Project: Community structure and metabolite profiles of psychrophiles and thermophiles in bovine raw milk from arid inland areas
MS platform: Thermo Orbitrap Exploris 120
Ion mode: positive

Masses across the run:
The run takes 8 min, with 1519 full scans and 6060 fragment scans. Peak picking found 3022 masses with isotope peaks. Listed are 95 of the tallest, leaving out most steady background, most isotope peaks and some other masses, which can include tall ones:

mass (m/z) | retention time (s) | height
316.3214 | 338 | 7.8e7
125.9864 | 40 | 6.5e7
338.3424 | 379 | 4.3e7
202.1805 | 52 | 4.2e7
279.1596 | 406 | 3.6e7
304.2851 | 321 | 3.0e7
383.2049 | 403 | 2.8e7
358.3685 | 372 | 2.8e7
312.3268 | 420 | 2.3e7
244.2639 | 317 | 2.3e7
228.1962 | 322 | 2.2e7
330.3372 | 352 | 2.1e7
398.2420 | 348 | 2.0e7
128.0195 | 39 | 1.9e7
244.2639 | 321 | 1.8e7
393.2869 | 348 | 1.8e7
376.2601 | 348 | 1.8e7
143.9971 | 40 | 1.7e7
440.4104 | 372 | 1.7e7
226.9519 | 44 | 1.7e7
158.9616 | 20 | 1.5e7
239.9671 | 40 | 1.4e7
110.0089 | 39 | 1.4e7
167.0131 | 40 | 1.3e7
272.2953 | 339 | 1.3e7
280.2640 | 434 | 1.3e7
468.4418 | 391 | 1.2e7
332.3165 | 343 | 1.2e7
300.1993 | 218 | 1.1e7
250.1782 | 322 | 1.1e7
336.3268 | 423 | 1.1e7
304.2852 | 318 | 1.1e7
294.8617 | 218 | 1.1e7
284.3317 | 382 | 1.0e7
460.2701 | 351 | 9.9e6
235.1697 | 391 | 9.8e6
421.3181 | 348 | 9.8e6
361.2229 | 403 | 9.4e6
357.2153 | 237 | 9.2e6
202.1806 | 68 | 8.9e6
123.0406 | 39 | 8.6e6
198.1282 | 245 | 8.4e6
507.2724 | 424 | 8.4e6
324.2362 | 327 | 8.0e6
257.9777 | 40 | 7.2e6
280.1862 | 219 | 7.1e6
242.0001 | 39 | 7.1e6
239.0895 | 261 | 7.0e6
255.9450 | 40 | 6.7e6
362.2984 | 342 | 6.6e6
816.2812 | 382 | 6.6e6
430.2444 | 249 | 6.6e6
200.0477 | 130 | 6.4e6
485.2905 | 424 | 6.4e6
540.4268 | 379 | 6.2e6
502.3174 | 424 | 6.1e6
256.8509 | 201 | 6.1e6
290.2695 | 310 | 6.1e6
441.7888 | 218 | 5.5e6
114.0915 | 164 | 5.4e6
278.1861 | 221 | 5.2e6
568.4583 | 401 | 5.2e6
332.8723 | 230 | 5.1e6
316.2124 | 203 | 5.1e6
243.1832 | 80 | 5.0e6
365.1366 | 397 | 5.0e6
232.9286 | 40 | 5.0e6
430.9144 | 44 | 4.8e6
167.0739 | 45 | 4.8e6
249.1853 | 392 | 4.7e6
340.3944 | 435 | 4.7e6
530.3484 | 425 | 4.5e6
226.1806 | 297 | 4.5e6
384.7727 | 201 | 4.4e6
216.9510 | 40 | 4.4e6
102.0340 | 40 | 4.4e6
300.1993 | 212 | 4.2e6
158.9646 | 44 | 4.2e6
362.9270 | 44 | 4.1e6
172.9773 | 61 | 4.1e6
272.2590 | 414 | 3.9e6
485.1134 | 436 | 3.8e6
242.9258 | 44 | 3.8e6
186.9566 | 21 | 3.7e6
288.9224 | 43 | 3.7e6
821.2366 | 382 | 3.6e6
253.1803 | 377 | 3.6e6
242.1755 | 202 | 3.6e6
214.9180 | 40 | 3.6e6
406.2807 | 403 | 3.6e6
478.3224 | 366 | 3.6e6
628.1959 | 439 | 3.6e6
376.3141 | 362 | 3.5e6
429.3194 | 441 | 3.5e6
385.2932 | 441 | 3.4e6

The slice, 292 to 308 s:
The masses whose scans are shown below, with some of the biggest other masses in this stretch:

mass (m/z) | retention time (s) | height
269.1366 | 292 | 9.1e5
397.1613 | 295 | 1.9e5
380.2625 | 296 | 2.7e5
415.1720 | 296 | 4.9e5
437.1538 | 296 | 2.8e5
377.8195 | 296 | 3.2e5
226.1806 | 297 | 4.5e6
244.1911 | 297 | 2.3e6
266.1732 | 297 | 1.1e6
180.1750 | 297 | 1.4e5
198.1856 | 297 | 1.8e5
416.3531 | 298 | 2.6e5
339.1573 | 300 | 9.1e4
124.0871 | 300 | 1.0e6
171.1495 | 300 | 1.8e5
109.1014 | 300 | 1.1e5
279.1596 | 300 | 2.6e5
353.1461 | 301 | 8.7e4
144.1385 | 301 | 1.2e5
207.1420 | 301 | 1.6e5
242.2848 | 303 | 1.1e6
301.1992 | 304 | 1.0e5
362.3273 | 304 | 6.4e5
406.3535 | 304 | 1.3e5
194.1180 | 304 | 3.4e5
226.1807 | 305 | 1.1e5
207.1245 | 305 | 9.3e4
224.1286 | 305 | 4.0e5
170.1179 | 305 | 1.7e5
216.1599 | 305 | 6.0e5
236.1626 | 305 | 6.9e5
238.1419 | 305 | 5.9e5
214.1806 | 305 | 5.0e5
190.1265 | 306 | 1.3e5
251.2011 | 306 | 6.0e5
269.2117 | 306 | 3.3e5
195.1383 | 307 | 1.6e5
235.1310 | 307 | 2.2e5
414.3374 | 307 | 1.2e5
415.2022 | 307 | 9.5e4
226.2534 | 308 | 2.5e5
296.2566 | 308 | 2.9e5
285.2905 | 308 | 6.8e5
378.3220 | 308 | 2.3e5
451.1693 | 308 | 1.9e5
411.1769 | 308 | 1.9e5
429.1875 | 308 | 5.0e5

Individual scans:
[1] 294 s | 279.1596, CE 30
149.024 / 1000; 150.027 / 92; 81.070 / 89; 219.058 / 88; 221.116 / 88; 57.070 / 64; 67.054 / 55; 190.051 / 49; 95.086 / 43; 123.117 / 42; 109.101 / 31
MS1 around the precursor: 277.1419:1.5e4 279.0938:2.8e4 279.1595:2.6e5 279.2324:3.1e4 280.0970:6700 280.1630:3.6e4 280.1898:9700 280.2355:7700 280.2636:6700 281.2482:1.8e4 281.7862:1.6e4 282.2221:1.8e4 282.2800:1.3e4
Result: Formula C16H22O4, ion [M+H]+. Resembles Dibutyl phthalate (c1cccc(C(=O)OCCCC)c1C(=O)OCCCC) but not peak for peak; possibly an isomer. Ambiguous: Diisobutyl phthalate (CC(C)COC(=O)c1ccccc1C(=O)OCC(C)C) fits too. Class: Benzenoids > Benzene and substituted derivatives.
Peak formulas, by exact mass:
  149.024: C8H5O3+ loss of C8H18O
  123.117: C9H15+ loss of C7H8O4
  109.101: C8H13+ loss of C8H10O4
  95.086: C7H11+ loss of C9H12O4
  81.070: C6H9+ loss of C10H14O4
  67.054: C5H7+
  57.070: C4H9+

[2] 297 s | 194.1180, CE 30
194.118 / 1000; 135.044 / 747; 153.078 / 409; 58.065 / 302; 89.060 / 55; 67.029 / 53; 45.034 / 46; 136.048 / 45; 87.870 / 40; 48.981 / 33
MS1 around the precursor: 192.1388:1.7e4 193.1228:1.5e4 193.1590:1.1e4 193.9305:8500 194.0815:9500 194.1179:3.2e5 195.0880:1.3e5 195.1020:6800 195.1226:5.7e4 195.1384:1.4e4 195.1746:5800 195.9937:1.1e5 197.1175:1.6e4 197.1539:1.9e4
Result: Ion formula C11H16NO2+; adduct and structure open. (p = 0.97).
Peak formulas, by exact mass:
  194.118: C11H16NO2+ (precursor)
  135.044: C8H7O2+ loss of C3H9N
  58.065: C3H8N+ loss of C8H8O2
  45.034: C2H5O+ loss of C9H11NO
Possible structures for C11H15NO2 [M+H]+ (probability):
  1,3-Benzodioxolylbutanamine, CCC(N)Cc1ccc2c(c1)OCO2, p=0.20
  3-[[ethyl(methyl)amino]methyl]benzoic acid, CCN(C)Cc1cccc(C(=O)O)c1, p=0.03
  CNC(C)Cc1cccc(C(=O)O)c1 (in silico), p=0.03
  something else, p=0.74

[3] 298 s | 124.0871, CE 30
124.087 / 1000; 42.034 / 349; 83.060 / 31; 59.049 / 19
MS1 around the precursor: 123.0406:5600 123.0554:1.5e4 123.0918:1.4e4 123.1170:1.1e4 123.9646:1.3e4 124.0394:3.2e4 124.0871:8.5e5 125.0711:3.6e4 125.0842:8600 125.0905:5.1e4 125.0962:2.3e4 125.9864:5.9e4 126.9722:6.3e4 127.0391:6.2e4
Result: C6H10N3+; most likely C6H9N3 as [M+H]+. No structure assigned. (p = 0.92).
Peak formulas, by exact mass:
  124.087: C6H10N3+ (precursor)
  83.060: C4H7N2+ loss of C2H3N
  42.034: C2H4N+ loss of C4H6N2
Possible structures for C6H9N3 [M+H]+ (probability):
  2,4,6-trimethyl-1,3,5-triazine, Cc1nc(C)nc(C)n1, p=0.26
  3,3'-Iminobispropanenitrile, N#CCCNCCC#N, p=0.10
  2,5-dimethylpyrimidin-4-amine, Cc1ncc(C)c(N)n1, p=0.03
  something else, p=0.61

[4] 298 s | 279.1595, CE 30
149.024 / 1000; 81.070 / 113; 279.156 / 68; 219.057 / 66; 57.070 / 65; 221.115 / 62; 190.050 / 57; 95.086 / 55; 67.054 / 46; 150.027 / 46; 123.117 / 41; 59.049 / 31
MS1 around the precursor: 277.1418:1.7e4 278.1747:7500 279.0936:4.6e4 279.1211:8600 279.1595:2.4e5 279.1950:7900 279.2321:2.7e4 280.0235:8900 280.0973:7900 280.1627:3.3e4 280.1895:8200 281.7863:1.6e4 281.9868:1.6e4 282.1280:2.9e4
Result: Formula C16H22O4, ion [M+H]+. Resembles Dibutyl phthalate (CCCCOC(=O)c1ccccc1C(=O)OCCCC) but not peak for peak; possibly an isomer. The spectrum does not separate it from Diisobutyl phthalate (CC(C)COC(=O)c1ccccc1C(=O)OCC(C)C). Compound class: Benzenoids > Benzene and substituted derivatives.
Peak formulas, by exact mass:
  149.024: C8H5O3+ loss of C8H18O
  123.117: C9H15+ loss of C7H8O4
  95.086: C7H11+ loss of C9H12O4
  81.070: C6H9+ loss of C10H14O4
  67.054: C5H7+
  57.070: C4H9+

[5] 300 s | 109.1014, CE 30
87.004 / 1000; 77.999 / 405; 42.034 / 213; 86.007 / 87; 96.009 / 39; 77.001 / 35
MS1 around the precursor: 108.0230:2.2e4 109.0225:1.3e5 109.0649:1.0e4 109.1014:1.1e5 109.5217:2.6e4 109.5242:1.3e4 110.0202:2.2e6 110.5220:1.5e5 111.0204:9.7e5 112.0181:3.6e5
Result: Ion formula C8H13+; adduct and structure open. May be an in-source fragment. Some main peaks are unassigned, so the spectrum may be mixed. The spectrum may be mixed.

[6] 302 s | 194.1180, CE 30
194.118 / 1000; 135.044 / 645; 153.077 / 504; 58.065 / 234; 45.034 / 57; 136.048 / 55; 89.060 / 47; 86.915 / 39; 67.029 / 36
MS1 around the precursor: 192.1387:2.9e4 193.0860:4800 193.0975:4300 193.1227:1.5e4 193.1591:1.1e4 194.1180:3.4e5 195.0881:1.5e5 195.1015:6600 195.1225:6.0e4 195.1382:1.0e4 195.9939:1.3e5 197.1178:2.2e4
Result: Ion formula C11H16NO2+; adduct and structure open. (p = 0.98).
Peak formulas, by exact mass:
  194.118: C11H16NO2+ (precursor)
  135.044: C8H7O2+ loss of C3H9N
  58.065: C3H8N+ loss of C8H8O2
  45.034: C2H5O+ loss of C9H11NO
Possible structures for C11H15NO2 [M+H]+ (probability):
  1,3-Benzodioxolylbutanamine, CCC(N)Cc1ccc2c(c1)OCO2, p=0.09
  CNC(C)Cc1cccc(C(=O)O)c1 (in silico), p=0.04
  something else, p=0.87

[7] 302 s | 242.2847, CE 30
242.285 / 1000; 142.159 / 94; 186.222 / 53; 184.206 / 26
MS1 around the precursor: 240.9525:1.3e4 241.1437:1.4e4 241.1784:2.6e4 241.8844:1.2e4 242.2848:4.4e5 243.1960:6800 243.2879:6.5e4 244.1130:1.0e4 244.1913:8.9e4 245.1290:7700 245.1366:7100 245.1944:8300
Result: C16H36N, seen as [M]+; assigned to Tetrabutylammonium, CCCC[N+](CCCC)(CCCC)CCCC. (p = 0.95). Likely class: Organonitrogen compounds.
Peak formulas, by exact mass:
  242.285: C16H36N+ (precursor)
  186.222: C12H28N+ loss of C4H8
  184.206: C12H26N+ loss of C4H10
  142.159: C9H20N+ loss of C7H16
Possible structures for C16H36N [M]+ (probability):
  Tetrabutylammonium, CCCC[N+](CCCC)(CCCC)CCCC, p=0.95
  something else, p=0.05

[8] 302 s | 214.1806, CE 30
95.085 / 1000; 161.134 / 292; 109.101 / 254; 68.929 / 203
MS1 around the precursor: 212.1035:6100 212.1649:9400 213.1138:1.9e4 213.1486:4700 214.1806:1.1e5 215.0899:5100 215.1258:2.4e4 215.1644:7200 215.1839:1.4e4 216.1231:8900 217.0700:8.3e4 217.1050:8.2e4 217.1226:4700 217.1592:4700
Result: Ion formula C12H24NO2+; adduct and structure open. (p = 1.00).
Peak formulas, by exact mass:
  161.134: C12H17+ loss of 2 H2O + NH3
  109.101: C8H13+ loss of C4H11NO2
  95.085: C7H11+ loss of C5H13NO2

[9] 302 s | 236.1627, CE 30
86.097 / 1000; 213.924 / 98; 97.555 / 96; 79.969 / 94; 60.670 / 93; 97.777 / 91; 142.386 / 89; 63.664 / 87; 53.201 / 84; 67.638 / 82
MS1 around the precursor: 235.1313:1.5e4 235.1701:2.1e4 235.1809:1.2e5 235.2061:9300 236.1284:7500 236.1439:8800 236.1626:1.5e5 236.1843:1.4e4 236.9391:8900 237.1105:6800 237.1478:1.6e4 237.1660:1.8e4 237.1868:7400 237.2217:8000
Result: C12H23NNaO2+; most likely C12H23NO2 as [M+Na]+. No structure assigned. This ion alone may not settle the call. (p = 0.71).
Peak formulas, by exact mass:
  86.097: C5H12N+ loss of C7H11NaO2

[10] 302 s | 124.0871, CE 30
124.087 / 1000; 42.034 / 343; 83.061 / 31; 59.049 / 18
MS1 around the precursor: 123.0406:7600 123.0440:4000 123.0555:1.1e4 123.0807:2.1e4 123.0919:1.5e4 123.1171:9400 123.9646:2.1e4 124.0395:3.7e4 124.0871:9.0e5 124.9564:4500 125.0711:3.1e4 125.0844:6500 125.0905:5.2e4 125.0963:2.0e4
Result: C6H10N3+; most likely C6H9N3 as [M+H]+. No structure assigned. (p = 0.92).
Peak formulas, by exact mass:
  124.087: C6H10N3+ (precursor)
  83.061: C4H7N2+ loss of C2H3N
  42.034: C2H4N+ loss of C4H6N2
Possible structures for C6H9N3 [M+H]+ (probability):
  2,4,6-trimethyl-1,3,5-triazine, Cc1nc(C)nc(C)n1, p=0.26
  3,3'-Iminobispropanenitrile, N#CCCNCCC#N, p=0.10
  2,5-dimethylpyrimidin-4-amine, Cc1ncc(C)c(N)n1, p=0.03
  something else, p=0.61

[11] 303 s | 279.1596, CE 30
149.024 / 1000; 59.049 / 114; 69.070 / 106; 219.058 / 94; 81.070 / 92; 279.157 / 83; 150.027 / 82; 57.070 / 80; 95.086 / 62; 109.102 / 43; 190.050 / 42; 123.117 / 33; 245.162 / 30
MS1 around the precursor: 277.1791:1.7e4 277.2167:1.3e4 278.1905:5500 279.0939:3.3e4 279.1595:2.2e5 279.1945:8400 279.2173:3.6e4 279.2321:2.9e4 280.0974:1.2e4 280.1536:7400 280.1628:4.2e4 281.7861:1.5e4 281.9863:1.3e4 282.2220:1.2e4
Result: Level 3: C16H22O4 | [M+H]+ | Dibutyl phthalate or isomer | CCCCOC(=O)c1ccccc1C(=O)OCCCC Could also be Diisobutyl phthalate (CC(C)COC(=O)c1ccccc1C(=O)OCC(C)C). (Benzene and substituted derivatives).
Peak formulas, by exact mass:
  279.157: C16H23O4+ (precursor)
  149.024: C8H5O3+ loss of C8H18O
  123.117: C9H15+ loss of C7H8O4
  109.102: C8H13+ loss of C8H10O4
  95.086: C7H11+ loss of C9H12O4
  81.070: C6H9+ loss of C10H14O4
  69.070: C5H9+
  57.070: C4H9+

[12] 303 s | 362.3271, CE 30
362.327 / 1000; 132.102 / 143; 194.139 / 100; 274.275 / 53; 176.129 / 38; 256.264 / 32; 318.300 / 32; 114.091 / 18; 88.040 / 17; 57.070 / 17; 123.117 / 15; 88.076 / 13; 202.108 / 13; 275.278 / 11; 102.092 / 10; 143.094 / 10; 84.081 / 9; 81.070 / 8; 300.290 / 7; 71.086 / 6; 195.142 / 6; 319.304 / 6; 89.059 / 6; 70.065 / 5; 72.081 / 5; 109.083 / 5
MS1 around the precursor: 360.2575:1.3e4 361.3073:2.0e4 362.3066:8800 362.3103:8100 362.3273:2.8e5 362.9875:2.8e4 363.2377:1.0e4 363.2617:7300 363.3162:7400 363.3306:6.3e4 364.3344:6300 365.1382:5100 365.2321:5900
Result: C20H44NO4+; most likely C20H44NO4 as [M]+. No structure assigned. (p = 0.93). Likely class: Organooxygen compounds.
Peak formulas, by exact mass:
  362.327: C20H44NO4+ (precursor)
  300.290: C18H38NO2+ loss of C2H6O2
  274.275: C16H36NO2+ loss of C4H8O2
  256.264: C16H34NO+ loss of C4H10O3
  194.139: C8H20NO4+ loss of C12H24
  176.129: C8H18NO3+ loss of C12H26O
  132.102: C6H14NO2+
  123.117: C9H15+
  114.091: C6H12NO+
  102.092: C5H12NO+
  88.076: C4H10NO+
  88.040: C3H6NO2+
  84.081: C5H10N+
  81.070: C6H9+
  71.086: C5H11+
  57.070: C4H9+
Possible structures for C20H44NO4 [M]+ (probability):
  CCCCCCCCCCCC[N+](CCO)(CCO)CCOCCO (in silico), p=0.22
  something else, p=0.78

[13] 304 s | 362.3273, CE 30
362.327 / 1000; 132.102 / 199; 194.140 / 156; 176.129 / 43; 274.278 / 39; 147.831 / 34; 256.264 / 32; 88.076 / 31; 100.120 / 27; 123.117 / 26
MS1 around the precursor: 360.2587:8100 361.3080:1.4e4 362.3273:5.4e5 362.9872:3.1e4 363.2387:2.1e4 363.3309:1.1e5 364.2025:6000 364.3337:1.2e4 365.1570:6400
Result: C20H44NO4+; most likely C20H44NO4 as [M]+. No structure assigned. (p = 0.92). Likely class: Organooxygen compounds.
Peak formulas, by exact mass:
  362.327: C20H44NO4+ (precursor)
  256.264: C16H34NO+ loss of C4H10O3
  194.140: C8H20NO4+ loss of C12H24
  176.129: C8H18NO3+ loss of C12H26O
  132.102: C6H14NO2+
  123.117: C9H15+
  88.076: C4H10NO+
Possible structures for C20H44NO4 [M]+ (probability):
  CCCCCCCCCCCC[N+](CCO)(CCO)CCOCCO (in silico), p=0.22
  something else, p=0.78

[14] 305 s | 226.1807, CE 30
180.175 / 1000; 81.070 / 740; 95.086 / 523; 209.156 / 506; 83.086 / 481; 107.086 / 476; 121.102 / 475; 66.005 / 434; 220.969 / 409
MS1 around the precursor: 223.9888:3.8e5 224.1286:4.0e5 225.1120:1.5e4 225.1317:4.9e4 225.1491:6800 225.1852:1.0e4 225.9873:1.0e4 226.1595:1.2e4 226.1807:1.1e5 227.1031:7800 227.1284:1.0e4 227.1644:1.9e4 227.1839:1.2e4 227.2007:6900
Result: Ion formula C13H24NO2+; adduct and structure open. (p = 0.99).
Peak formulas, by exact mass:
  180.175: C12H22N+ loss of CH2O2
  121.102: C9H13+ loss of C4H11NO2
  107.086: C8H11+ loss of C5H13NO2
  95.086: C7H11+ loss of C6H13NO2
  83.086: C6H11+ loss of C7H13NO2
  81.070: C6H9+ loss of C7H15NO2

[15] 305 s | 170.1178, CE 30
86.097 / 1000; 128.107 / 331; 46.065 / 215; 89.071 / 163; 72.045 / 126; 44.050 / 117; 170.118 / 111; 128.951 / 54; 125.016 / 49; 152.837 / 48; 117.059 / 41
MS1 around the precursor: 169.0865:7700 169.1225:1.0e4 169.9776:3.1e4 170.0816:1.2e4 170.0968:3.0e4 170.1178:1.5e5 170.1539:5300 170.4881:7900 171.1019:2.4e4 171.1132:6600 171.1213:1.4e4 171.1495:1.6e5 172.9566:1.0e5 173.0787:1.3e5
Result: Ion formula C9H16NO2+; adduct and structure open. (p = 0.99).
Peak formulas, by exact mass:
  170.118: C9H16NO2+ (precursor)
  128.107: C7H14NO+ loss of C2H2O
  86.097: C5H12N+ loss of C4H4O2
  72.045: C3H6NO+ loss of C6H10O
  46.065: C2H8N+ loss of C7H8O2
  44.050: C2H6N+ loss of C7H10O2
Possible structures for C9H17NO3 [M+H-H2O]+ (probability):
  3-[acetyl(butyl)amino]propanoic acid, CCCCN(CCC(=O)O)C(C)=O, p=0.10
  something else, p=0.90

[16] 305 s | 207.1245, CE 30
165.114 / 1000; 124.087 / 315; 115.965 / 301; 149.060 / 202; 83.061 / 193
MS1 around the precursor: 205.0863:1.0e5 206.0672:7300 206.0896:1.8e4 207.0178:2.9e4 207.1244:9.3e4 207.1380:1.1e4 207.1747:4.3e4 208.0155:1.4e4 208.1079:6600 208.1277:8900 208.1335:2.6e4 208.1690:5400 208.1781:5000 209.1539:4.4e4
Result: Ion formula C10H15N4O+; adduct and structure open. (p = 0.91).
Peak formulas, by exact mass:
  165.114: C8H13N4+ loss of C2H2O
  124.087: C6H10N3+ loss of C4H5NO
  83.061: C4H7N2+ loss of C6H8N2O

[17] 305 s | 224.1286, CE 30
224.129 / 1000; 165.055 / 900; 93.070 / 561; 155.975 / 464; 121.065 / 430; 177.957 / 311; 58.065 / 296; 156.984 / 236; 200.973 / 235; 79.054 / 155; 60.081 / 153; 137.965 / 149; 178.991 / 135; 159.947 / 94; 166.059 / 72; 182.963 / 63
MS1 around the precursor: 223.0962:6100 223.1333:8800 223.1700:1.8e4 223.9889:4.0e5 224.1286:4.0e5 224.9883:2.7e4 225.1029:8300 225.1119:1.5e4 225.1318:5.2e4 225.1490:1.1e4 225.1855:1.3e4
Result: Ion formula C12H18NO3+; adduct and structure open. (p = 1.00).
Peak formulas, by exact mass:
  224.129: C12H18NO3+ (precursor)
  165.055: C9H9O3+ loss of C3H9N
  121.065: C8H9O+ loss of C4H9NO2
  93.070: C7H9+ loss of C5H9NO3
  79.054: C6H7+ loss of C6H11NO3
  60.081: C3H10N+ loss of C9H8O3
  58.065: C3H8N+ loss of C9H10O3

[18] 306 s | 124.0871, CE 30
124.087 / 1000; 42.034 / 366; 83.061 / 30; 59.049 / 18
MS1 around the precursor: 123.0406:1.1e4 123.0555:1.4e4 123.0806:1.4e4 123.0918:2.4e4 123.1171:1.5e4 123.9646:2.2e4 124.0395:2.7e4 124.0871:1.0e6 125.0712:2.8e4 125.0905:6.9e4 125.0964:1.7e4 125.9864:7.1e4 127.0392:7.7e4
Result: Ion formula C6H10N3+; adduct and structure open. (p = 0.98).
Peak formulas, by exact mass:
  124.087: C6H10N3+ (precursor)
  83.061: C4H7N2+ loss of C2H3N
  42.034: C2H4N+ loss of C4H6N2

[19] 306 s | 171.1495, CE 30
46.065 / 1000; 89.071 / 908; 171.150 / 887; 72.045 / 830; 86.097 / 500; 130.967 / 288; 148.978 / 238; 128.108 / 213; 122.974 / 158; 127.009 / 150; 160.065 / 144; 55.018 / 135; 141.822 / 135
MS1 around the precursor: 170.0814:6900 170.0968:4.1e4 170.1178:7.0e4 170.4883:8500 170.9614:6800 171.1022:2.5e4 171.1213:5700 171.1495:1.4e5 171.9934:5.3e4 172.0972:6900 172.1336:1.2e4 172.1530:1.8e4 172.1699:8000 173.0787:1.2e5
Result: Ion formula C9H19N2O+; adduct and structure open. (p = 0.96).
Peak formulas, by exact mass:
  171.150: C9H19N2O+ (precursor)
  128.108: C7H14NO+ loss of C2H5N
  89.071: C3H9N2O+ loss of C6H10
  86.097: C5H12N+ loss of C4H7NO
  72.045: C3H6NO+ loss of C6H13N
  55.018: C3H3O+ loss of C6H16N2
  46.065: C2H8N+ loss of C7H11NO

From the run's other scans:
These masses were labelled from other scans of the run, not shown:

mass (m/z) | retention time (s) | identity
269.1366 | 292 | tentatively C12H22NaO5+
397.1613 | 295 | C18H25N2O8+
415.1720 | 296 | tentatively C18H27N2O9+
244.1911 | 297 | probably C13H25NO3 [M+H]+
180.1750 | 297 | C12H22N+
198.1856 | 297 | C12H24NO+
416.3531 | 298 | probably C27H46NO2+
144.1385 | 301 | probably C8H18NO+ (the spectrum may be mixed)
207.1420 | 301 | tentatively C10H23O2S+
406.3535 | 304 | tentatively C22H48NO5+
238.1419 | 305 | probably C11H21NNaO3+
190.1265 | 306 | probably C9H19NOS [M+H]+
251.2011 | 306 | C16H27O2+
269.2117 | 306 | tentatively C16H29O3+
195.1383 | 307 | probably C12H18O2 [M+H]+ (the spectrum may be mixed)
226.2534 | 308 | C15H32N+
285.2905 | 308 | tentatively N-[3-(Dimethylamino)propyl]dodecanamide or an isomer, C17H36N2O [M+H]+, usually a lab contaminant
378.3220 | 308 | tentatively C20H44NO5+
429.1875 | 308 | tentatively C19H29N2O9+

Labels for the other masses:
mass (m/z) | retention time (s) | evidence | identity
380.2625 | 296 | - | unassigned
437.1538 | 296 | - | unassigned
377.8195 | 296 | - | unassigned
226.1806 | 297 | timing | probably [M+H-H2O]+ of the molecule that gives 244.1911 (C13H25NO3)
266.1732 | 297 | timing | probably [M+Na]+ of the molecule that gives 244.1911 (C13H25NO3)
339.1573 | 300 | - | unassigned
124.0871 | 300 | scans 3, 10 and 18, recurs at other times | probably C6H9N3 [M+H]+ (perhaps background, or a peak's tail)
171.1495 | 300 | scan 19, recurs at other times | C9H19N2O+ (perhaps background, or a peak's tail)
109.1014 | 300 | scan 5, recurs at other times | probably C8H13+ (the spectrum may be mixed) (perhaps background, or a peak's tail)
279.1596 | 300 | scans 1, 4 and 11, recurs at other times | tentatively Dibutyl phthalate or an isomer, C16H22O4 [M+H]+, usually a lab contaminant (perhaps background, or a peak's tail)
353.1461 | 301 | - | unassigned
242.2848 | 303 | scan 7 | Tetrabutylammonium, C16H36N [M]+, usually a lab contaminant
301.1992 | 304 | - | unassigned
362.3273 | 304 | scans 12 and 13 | probably C20H44NO4 [M]+
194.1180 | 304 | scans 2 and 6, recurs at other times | C11H16NO2+ (perhaps background, or a peak's tail)
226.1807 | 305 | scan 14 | C13H24NO2+
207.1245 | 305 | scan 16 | C10H15N4O+
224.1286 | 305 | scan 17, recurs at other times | C12H18NO3+ (perhaps background, or a peak's tail)
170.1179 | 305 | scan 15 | C9H16NO2+
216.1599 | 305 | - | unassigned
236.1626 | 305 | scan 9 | probably C12H23NO2 [M+Na]+
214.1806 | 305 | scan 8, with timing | probably [M+H]+ of the molecule that gives 236.1626 (C12H23NO2)
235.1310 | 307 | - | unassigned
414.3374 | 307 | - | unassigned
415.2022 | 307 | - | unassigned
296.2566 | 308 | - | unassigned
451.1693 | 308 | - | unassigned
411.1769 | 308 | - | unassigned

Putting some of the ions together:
- At 297 s, 3 masses probably come from one molecule, C13H25NO3: 244.1911 [M+H]+, 266.1732 [M+Na]+ and 226.1806 [M+H-H2O]+.
- At 305 s, 2 masses probably come from one molecule, C12H23NO2: 236.1626 [M+Na]+ and 214.1806 [M+H]+.